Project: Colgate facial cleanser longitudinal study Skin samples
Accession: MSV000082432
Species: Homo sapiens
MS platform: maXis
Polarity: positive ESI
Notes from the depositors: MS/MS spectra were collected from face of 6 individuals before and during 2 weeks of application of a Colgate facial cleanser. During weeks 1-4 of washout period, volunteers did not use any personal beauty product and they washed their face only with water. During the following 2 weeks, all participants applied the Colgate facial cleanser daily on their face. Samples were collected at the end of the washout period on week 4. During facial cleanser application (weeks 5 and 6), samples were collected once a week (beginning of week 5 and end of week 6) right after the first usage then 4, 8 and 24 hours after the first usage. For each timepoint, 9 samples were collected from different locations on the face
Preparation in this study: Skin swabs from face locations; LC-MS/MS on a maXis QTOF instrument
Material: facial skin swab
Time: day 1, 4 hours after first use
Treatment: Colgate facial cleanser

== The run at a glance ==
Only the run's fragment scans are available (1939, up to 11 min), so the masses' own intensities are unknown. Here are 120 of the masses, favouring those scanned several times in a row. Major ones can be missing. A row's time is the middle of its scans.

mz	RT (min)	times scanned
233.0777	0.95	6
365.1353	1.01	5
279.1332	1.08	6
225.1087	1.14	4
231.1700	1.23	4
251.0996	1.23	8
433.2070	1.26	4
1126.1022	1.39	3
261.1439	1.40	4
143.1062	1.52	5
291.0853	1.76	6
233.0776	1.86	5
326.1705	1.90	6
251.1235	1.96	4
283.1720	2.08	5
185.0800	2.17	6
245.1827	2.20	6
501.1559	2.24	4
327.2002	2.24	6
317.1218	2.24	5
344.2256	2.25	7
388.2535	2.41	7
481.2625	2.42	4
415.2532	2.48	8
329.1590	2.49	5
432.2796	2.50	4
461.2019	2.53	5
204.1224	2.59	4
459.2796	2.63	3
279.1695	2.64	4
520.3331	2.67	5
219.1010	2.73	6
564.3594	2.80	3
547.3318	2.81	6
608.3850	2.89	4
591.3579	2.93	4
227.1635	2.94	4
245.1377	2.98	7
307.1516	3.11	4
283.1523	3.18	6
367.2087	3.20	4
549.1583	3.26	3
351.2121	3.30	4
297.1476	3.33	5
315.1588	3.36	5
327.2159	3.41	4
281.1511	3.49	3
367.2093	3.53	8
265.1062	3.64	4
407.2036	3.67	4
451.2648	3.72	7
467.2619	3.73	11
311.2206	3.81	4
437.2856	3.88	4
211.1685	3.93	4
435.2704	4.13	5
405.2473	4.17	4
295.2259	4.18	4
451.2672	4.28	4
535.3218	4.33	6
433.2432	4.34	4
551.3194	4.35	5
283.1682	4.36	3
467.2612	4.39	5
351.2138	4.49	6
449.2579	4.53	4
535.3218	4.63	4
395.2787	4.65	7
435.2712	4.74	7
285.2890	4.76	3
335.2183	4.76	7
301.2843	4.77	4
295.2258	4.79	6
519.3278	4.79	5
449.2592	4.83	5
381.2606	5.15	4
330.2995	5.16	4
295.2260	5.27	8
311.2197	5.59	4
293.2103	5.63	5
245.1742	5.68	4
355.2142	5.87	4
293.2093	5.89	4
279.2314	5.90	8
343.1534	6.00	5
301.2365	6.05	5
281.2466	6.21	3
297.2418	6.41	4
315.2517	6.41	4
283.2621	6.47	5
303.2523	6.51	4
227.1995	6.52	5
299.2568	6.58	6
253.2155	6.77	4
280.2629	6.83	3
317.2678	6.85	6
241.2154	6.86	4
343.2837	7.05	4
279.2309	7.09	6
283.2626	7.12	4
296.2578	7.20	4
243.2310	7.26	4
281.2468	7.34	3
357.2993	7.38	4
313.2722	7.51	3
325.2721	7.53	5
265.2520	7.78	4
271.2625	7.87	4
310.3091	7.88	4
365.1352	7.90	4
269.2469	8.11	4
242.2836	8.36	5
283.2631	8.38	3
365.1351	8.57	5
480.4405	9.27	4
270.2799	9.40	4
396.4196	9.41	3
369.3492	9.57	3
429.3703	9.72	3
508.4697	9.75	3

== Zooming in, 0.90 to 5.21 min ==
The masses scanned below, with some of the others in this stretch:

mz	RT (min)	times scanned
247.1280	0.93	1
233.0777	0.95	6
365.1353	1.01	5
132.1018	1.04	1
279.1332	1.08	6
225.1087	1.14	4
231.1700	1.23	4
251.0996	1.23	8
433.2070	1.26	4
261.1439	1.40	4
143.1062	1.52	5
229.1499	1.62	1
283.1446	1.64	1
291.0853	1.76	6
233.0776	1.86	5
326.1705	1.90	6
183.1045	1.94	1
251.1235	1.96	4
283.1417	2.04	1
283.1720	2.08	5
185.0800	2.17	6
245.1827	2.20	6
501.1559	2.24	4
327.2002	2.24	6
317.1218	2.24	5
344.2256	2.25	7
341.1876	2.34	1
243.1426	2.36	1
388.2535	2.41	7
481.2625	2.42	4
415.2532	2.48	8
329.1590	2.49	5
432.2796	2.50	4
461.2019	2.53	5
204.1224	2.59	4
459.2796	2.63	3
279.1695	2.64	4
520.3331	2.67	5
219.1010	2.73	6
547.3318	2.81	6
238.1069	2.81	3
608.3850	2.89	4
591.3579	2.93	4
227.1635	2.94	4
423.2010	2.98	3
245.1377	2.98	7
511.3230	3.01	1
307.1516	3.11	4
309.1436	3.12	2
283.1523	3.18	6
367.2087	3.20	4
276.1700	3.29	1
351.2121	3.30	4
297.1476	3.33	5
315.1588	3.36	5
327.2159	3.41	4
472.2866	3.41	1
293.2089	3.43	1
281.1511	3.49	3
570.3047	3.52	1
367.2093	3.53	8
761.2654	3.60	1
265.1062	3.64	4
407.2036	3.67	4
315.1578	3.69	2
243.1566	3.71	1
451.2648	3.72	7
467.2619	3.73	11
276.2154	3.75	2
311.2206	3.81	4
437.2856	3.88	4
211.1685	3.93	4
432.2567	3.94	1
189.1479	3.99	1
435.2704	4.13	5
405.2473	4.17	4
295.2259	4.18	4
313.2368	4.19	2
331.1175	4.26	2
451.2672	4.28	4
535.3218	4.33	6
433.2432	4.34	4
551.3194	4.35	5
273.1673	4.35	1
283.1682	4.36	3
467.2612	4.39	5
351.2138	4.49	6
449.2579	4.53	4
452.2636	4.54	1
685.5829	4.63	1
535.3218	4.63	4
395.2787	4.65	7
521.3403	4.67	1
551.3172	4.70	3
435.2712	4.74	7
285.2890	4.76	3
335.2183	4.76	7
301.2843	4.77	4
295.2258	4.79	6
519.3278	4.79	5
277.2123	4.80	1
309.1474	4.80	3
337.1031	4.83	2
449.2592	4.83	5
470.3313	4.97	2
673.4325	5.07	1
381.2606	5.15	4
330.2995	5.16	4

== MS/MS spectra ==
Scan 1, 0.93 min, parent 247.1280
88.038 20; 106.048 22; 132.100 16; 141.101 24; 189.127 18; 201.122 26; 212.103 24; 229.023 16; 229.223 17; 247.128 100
Best ion formula, uncertain: C10H19N2O5+.

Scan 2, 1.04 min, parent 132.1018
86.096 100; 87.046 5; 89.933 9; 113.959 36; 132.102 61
Likely formula C6H13NO2 ([M+H]+, ion C6H14NO2+). Likely class: Carboxylic acids and derivatives.
Fragment ions: 86.096: C5H12N+ (CH2O2 lost); 132.102: C6H14NO2+ precursor
Possible structures for C6H13NO2 [M+H]+ (probability): 0.14 Isoleucine, CCC(C)C(N)C(=O)O; 0.86 something else

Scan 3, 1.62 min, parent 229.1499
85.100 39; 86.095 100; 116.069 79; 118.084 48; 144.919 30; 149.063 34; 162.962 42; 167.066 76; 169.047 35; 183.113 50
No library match. No formula scored well. Fragments with one fitting formula: 85.100 C6H13+.

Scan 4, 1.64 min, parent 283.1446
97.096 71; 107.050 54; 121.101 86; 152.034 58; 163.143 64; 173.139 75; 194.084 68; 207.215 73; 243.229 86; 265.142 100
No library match. No formula scored well. Fragments with one fitting formula: 163.143 C7H19N2O2+, 121.101 C9H13+, 107.050 C7H7O+.

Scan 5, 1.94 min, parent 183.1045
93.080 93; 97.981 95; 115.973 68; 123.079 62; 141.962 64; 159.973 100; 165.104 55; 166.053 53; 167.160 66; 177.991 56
Likely inorganic or metal-containing ion. This scan alone may not settle the call.

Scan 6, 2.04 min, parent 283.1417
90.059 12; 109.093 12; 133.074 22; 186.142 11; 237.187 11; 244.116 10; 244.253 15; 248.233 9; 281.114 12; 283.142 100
Best ion formula, uncertain: C12H24KN2O3+. This ion alone may not settle the call.

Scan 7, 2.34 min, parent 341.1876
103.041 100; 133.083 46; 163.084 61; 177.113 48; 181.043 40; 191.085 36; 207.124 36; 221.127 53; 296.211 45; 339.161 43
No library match. No formula scored well.

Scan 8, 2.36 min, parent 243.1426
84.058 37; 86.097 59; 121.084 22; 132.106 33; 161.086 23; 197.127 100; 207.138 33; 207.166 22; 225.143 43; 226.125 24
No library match. No formula scored well. Mass differences fit HCl to 207.166. Fragments with one fitting formula: 86.097 C5H12N+. Commonly read as 86.097 (leucine or isoleucine immonium), though other structures fit.

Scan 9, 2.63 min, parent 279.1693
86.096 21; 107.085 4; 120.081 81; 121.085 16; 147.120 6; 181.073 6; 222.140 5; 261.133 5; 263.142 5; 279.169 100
Likely formula C15H22N2O3 ([M+H]+, ion C15H23N2O3+). Likely class: Carboxylic acids and derivatives.
Fragment ions: 86.096: C5H12N+; 107.085: C8H11+; 120.081: C8H10N+; 279.169: C15H23N2O3+ precursor

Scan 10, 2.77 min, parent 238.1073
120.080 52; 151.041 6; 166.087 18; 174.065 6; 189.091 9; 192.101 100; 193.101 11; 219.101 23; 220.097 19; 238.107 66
Likely formula C12H15NO4 ([M+H]+, ion C12H16NO4+). Likely class: Carboxylic acids and derivatives.
Fragment ions: 120.080: C8H10N+; 166.087: C9H12NO2+ (C3H4O2 lost); 192.101: C11H14NO2+ (CH2O2 lost); 220.097: C12H14NO3+ (H2O lost); 238.107: C12H16NO4+ precursor

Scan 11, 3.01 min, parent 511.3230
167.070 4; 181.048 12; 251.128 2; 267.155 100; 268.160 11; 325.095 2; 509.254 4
Composition C26H48NaO8+; not identified further.
Fragment ions: 181.048: C9H9O4+; 267.155: C13H24NaO4+

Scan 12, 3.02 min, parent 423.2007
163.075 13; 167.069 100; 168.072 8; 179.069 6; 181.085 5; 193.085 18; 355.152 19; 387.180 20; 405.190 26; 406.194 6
Composition C22H31O8+; not identified further. Likely class: Dibenzylbutane lignans.
Fragment ions: 163.075: C10H11O2+; 167.069: C9H11O3+; 179.069: C10H11O3+; 181.085: C10H13O3+; 193.085: C11H13O3+; 355.152: C21H23O5+; 387.180: C22H27O6+ (2 H2O lost); 405.190: C22H29O7+ (H2O lost)

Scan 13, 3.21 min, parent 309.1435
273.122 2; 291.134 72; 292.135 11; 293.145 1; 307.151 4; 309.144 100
Best ion formula, uncertain: C15H21N2O5+.
Fragment ions: 291.134: C15H19N2O4+ (H2O lost); 309.144: C15H21N2O5+ precursor

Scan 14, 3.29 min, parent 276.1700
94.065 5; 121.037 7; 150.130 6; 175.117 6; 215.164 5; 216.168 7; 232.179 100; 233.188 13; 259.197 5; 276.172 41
Best ion formula, uncertain: C15H22N3O2+. This scan alone may not settle the call.
Fragment ions: 94.065: C6H8N+; 232.179: C14H22N3+ (CO2 lost); 276.172: C15H22N3O2+ precursor

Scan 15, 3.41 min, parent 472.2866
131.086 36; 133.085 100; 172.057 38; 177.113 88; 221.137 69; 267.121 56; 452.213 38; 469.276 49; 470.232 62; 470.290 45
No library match. No formula scored well. Fragments with one fitting formula: 131.086 C10H11+.

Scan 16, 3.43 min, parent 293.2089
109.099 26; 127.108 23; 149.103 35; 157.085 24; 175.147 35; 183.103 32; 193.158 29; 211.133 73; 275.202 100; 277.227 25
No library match. Tentative formulas, best first: C18H29O3+ 0.78. Assuming C18H29O3+: fragment formulas: 275.202 C18H27O2+, 211.133 C12H19O3+, 193.158 C13H21O+, 183.103 C10H15O3+, 175.147 C13H19+, 157.085 C8H13O3+.

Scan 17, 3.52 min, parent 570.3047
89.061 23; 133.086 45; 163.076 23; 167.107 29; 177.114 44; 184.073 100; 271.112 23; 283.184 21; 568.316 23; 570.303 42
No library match. No formula scored well. Fragments with one fitting formula: 89.061 C4H9O2+. Commonly read as 89.061 (polyethylene glycol unit), though other structures fit.

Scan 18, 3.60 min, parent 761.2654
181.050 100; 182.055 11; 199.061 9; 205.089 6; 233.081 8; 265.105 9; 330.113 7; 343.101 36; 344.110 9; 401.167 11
Likely formula C37H44O17 ([M+H]+, ion C37H45O17+). Likely class: Lignan glycosides.
Fragment ions: 181.050: C9H9O4+; 199.061: C9H11O5+; 233.081: C13H13O4+; 265.105: C14H17O5+; 343.101: C15H19O9+; 401.167: C15H29O12+
Possible structures for C37H44O17 [M+H]+ (probability): 0.21 COc1cc(C(=O)OCC2OC(Oc3c(OC)cc(C4OCC5C(c6cc(OC)c(O)c(OC)c6)OCC45)cc3OC)C(O)C(O)C2O)cc(OC)c1O (in silico); 0.79 something else

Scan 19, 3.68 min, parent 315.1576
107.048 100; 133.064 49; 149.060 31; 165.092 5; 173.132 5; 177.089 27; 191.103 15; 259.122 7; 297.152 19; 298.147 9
Likely formula C19H22O4 ([M+H]+, ion C19H23O4+).
Fragment ions: 107.048: C7H7O+; 133.064: C9H9O+; 149.060: C9H9O2+; 173.132: C13H17+

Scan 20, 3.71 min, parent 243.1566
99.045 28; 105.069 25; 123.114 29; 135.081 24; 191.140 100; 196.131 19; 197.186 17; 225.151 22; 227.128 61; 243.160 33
Best ion formula, uncertain: C13H23O4+. This scan alone may not settle the call. Some main peaks are unassigned, so the spectrum may be mixed.

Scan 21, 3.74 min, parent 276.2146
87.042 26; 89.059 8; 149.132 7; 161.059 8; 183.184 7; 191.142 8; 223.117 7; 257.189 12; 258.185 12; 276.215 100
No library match. No formula scored well. Fragments with one fitting formula: 89.059 C4H9O2+. Commonly read as 89.059 (polyethylene glycol unit), though other structures fit.

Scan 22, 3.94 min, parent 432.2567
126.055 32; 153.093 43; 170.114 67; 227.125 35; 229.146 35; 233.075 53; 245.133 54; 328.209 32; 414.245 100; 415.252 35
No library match. No formula scored well. Mass differences fit H2O to 414.245.

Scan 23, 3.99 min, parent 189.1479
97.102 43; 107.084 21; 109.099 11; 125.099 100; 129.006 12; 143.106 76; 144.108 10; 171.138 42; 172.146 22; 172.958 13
Likely formula C10H20O3 ([M+H]+, ion C10H21O3+). Likely class: Fatty Acyls. This scan alone may not settle the call.
Fragment ions: 97.102: C7H13+ (C3H8O3 lost); 143.106: C8H15O2+ (C2H6O lost); 171.138: C10H19O2+ (H2O lost)

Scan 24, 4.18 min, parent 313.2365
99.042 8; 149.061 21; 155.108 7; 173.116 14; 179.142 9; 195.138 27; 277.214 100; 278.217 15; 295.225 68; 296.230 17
Composition C18H33O4+; not identified further.
Fragment ions: 173.116: C9H17O3+; 179.142: C12H19O+; 195.138: C12H19O2+; 277.214: C18H29O2+ (2 H2O lost); 295.225: C18H31O3+ (H2O lost)

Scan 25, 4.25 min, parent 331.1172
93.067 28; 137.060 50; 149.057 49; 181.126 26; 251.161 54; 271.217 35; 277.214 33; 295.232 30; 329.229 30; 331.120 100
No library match. No formula scored well. Mass differences fit SO3 to 251.161.

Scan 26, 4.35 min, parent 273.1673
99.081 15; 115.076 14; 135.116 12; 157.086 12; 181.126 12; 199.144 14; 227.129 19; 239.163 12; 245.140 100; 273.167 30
Best ion formula, uncertain: C14H25O5+. This scan alone may not settle the call.

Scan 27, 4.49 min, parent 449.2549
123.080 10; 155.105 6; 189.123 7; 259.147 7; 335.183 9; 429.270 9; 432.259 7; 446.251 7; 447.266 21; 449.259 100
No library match. No formula scored well.

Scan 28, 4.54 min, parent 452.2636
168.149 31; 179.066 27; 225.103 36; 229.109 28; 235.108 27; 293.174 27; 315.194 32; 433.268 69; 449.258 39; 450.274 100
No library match. No formula scored well.

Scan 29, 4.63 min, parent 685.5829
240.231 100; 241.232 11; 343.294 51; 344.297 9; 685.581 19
Composition C38H77N4O6+; not identified further.
Fragment ions: 240.231: C15H30NO+; 343.294: C19H39N2O3+; 685.581: C38H77N4O6+ precursor

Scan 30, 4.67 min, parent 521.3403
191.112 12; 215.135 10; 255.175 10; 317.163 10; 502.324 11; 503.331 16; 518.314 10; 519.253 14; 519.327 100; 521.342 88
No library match. Tentative formulas, best first: C29H49N2O4S+ 0.22. Mass differences fit H2O to 503.331.

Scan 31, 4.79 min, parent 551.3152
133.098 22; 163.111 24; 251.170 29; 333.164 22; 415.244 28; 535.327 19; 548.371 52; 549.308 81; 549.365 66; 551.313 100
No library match. No formula scored well.

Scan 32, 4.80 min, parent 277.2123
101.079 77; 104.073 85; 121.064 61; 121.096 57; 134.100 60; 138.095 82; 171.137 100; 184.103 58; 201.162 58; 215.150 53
Composition C16H30NaO2+; not identified further. This ion alone may not settle the call. Some main peaks are unassigned, so the spectrum may be mixed.

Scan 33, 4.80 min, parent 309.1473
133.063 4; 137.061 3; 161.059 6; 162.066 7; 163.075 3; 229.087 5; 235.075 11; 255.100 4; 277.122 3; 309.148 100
Likely formula C20H20O3 ([M+H]+, ion C20H21O3+).
Fragment ions: 137.061: C8H9O2+; 161.059: C10H9O2+; 163.075: C10H11O2+; 229.087: C14H13O3+ (C6H8 lost); 235.075: C16H11O2+ (C4H10O lost); 255.100: C16H15O3+ (C4H6 lost); 277.122: C19H17O2+ (CH4O lost); 309.148: C20H21O3+ precursor

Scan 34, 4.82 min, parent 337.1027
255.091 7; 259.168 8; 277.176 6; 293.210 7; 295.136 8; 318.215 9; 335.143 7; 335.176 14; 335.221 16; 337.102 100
Best ion formula, uncertain: C18H18NaO5+. This ion alone may not settle the call.

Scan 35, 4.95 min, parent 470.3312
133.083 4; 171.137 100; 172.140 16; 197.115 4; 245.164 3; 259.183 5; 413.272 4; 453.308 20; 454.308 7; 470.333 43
Likely formula C22H44O9 ([M+NH4]+, ion C22H48NO9+). Likely class: Fatty Acyls.
Fragment ions: 171.137: C10H19O2+; 453.308: C22H45O9+ (NH3 lost); 470.333: C22H48NO9+ precursor
Possible structures for C22H44O9 [M+NH4]+ (probability): 0.49 CCCCCCCC(=O)OCCOCCOCCOCCOCCOCCOCCO; 0.25 CCCCC(CC)C(=O)OCCOCCOCCOCCOCCOCCOCCO; 0.26 something else

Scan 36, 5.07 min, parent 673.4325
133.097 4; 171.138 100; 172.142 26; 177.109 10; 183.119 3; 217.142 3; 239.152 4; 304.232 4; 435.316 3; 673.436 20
[M+H]+ of C32H64O14; best candidate, uncertain: CCCCCCCC(=O)OCCOCCOCCOCCOCCOCCOCCOCCOCCOCCOCCOCCO. Likely class: Fatty Acyls. This scan alone may not settle the call.
Fragment ions: 171.138: C10H19O2+; 673.436: C32H65O14+ precursor
Possible structures for C32H64O14 [M+H]+ (probability): 0.63 CCCCCCCC(=O)OCCOCCOCCOCCOCCOCCOCCOCCOCCOCCOCCOCCO; 0.07 CCCCC(CC)C(=O)OCCOCCOCCOCCOCCOCCOCCOCCOCCOCCOCCOCCO; 0.30 something else

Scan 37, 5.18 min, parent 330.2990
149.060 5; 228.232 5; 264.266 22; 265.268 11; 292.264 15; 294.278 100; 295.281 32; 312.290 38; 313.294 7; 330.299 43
Likely formula C19H39NO3 ([M+H]+, ion C19H40NO3+).
Fragment ions: 228.232: C14H30NO+; 264.266: C18H34N+; 294.278: C19H36NO+ (2 H2O lost); 312.290: C19H38NO2+ (H2O lost); 330.299: C19H40NO3+ precursor

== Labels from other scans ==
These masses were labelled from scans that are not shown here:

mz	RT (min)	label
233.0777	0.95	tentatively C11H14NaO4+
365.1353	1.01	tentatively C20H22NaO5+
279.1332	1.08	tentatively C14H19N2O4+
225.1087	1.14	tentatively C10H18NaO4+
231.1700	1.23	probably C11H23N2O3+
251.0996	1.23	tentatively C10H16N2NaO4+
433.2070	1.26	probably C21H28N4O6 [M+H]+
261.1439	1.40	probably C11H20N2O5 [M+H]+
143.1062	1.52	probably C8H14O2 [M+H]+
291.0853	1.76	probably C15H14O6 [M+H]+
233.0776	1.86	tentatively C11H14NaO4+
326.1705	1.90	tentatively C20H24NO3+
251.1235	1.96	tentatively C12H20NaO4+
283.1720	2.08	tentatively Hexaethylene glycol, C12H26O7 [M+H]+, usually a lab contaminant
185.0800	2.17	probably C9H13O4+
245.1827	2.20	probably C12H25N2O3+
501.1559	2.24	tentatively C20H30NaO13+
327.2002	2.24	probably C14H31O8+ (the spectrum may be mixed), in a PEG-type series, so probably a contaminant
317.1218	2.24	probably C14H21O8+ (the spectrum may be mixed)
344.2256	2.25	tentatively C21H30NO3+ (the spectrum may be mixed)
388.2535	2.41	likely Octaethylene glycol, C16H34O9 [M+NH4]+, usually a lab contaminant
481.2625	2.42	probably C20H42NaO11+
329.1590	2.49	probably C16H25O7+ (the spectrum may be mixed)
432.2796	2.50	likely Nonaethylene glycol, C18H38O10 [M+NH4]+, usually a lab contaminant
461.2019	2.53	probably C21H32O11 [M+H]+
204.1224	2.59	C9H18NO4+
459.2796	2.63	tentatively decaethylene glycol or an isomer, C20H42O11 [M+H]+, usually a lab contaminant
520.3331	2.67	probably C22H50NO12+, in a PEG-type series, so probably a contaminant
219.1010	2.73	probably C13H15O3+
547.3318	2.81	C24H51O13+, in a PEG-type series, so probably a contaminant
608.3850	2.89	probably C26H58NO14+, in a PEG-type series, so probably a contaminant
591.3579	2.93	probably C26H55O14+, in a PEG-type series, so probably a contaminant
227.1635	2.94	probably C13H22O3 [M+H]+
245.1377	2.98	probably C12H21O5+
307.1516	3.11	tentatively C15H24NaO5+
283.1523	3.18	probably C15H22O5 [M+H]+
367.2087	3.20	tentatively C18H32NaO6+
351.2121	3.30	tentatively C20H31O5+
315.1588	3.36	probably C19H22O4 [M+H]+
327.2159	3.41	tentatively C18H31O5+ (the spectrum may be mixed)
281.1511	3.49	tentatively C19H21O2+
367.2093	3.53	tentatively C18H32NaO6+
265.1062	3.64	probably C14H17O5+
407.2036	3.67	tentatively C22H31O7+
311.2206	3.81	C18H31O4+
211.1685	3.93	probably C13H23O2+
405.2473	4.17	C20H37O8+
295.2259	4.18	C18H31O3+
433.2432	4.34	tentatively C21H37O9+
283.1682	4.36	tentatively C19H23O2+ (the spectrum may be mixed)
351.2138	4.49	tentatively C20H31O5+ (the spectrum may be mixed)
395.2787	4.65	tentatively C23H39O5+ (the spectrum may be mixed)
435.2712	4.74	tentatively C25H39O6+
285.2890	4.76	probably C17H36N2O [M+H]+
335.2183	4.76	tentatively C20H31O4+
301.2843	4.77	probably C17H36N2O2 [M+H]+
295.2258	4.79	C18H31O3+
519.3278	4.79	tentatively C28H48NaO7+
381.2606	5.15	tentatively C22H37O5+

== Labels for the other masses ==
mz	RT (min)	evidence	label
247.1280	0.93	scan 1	tentatively C10H19N2O5+
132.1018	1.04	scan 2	probably C6H13NO2 [M+H]+
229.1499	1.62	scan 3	unassigned
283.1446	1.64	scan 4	unassigned
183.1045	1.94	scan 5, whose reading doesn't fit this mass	unassigned
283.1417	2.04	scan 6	tentatively C12H24KN2O3+
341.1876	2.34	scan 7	unassigned
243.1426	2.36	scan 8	unassigned
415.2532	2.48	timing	probably [M+H]+ of the molecule that gives 432.2796 (likely Nonaethylene glycol), usually a lab contaminant
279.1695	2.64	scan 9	probably C15H22N2O3 [M+H]+
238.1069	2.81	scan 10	probably C12H15NO4 [M+H]+
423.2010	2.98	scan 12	C22H31O8+
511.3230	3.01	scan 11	C26H48NaO8+
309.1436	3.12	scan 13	tentatively C15H21N2O5+
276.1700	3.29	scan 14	tentatively C15H22N3O2+
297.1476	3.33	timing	probably [M+H-H2O]+ of the molecule that gives 315.1588 (C19H22O4)
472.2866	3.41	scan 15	unassigned
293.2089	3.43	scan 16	unassigned
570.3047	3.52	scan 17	unassigned
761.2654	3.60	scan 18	probably C37H44O17 [M+H]+
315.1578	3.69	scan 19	probably C19H22O4 [M+H]+
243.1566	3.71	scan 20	tentatively C13H23O4+ (the spectrum may be mixed)
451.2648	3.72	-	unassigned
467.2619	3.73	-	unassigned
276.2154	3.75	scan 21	unassigned
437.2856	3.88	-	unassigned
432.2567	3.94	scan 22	unassigned
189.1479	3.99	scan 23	probably C10H20O3 [M+H]+
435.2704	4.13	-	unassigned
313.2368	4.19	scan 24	C18H33O4+
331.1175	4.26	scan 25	unassigned
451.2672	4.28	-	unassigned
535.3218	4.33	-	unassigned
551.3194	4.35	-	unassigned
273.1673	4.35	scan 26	tentatively C14H25O5+
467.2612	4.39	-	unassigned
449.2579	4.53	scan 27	unassigned
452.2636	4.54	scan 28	unassigned
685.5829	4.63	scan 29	C38H77N4O6+
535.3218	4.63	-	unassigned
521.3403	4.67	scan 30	unassigned
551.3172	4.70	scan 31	unassigned
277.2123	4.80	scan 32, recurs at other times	probably C16H30NaO2+ (the spectrum may be mixed) (perhaps background, or a peak's tail)
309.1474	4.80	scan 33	probably C20H20O3 [M+H]+
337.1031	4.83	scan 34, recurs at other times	tentatively C18H18NaO5+ (perhaps background, or a peak's tail)
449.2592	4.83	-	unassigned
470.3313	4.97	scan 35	probably C22H44O9 [M+NH4]+, in a PEG-type series, so probably a contaminant
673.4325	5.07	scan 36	tentatively CCCCCCCC(=O)OCCOCCOCCOCCOCCOCCOCCOCCOCCOCCOCCOCCO, C32H64O14 [M+H]+, usually a lab contaminant
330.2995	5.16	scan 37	probably C19H39NO3 [M+H]+

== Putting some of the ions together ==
- At 2.50 min, 2 masses probably come from one molecule, likely Nonaethylene glycol (C18H38O10), usually a lab contaminant: 432.2796 [M+NH4]+ and 415.2532 [M+H]+.
- At 3.36 min, 2 masses probably come from one molecule, C19H22O4: 315.1588 [M+H]+ and 297.1476 [M+H-H2O]+.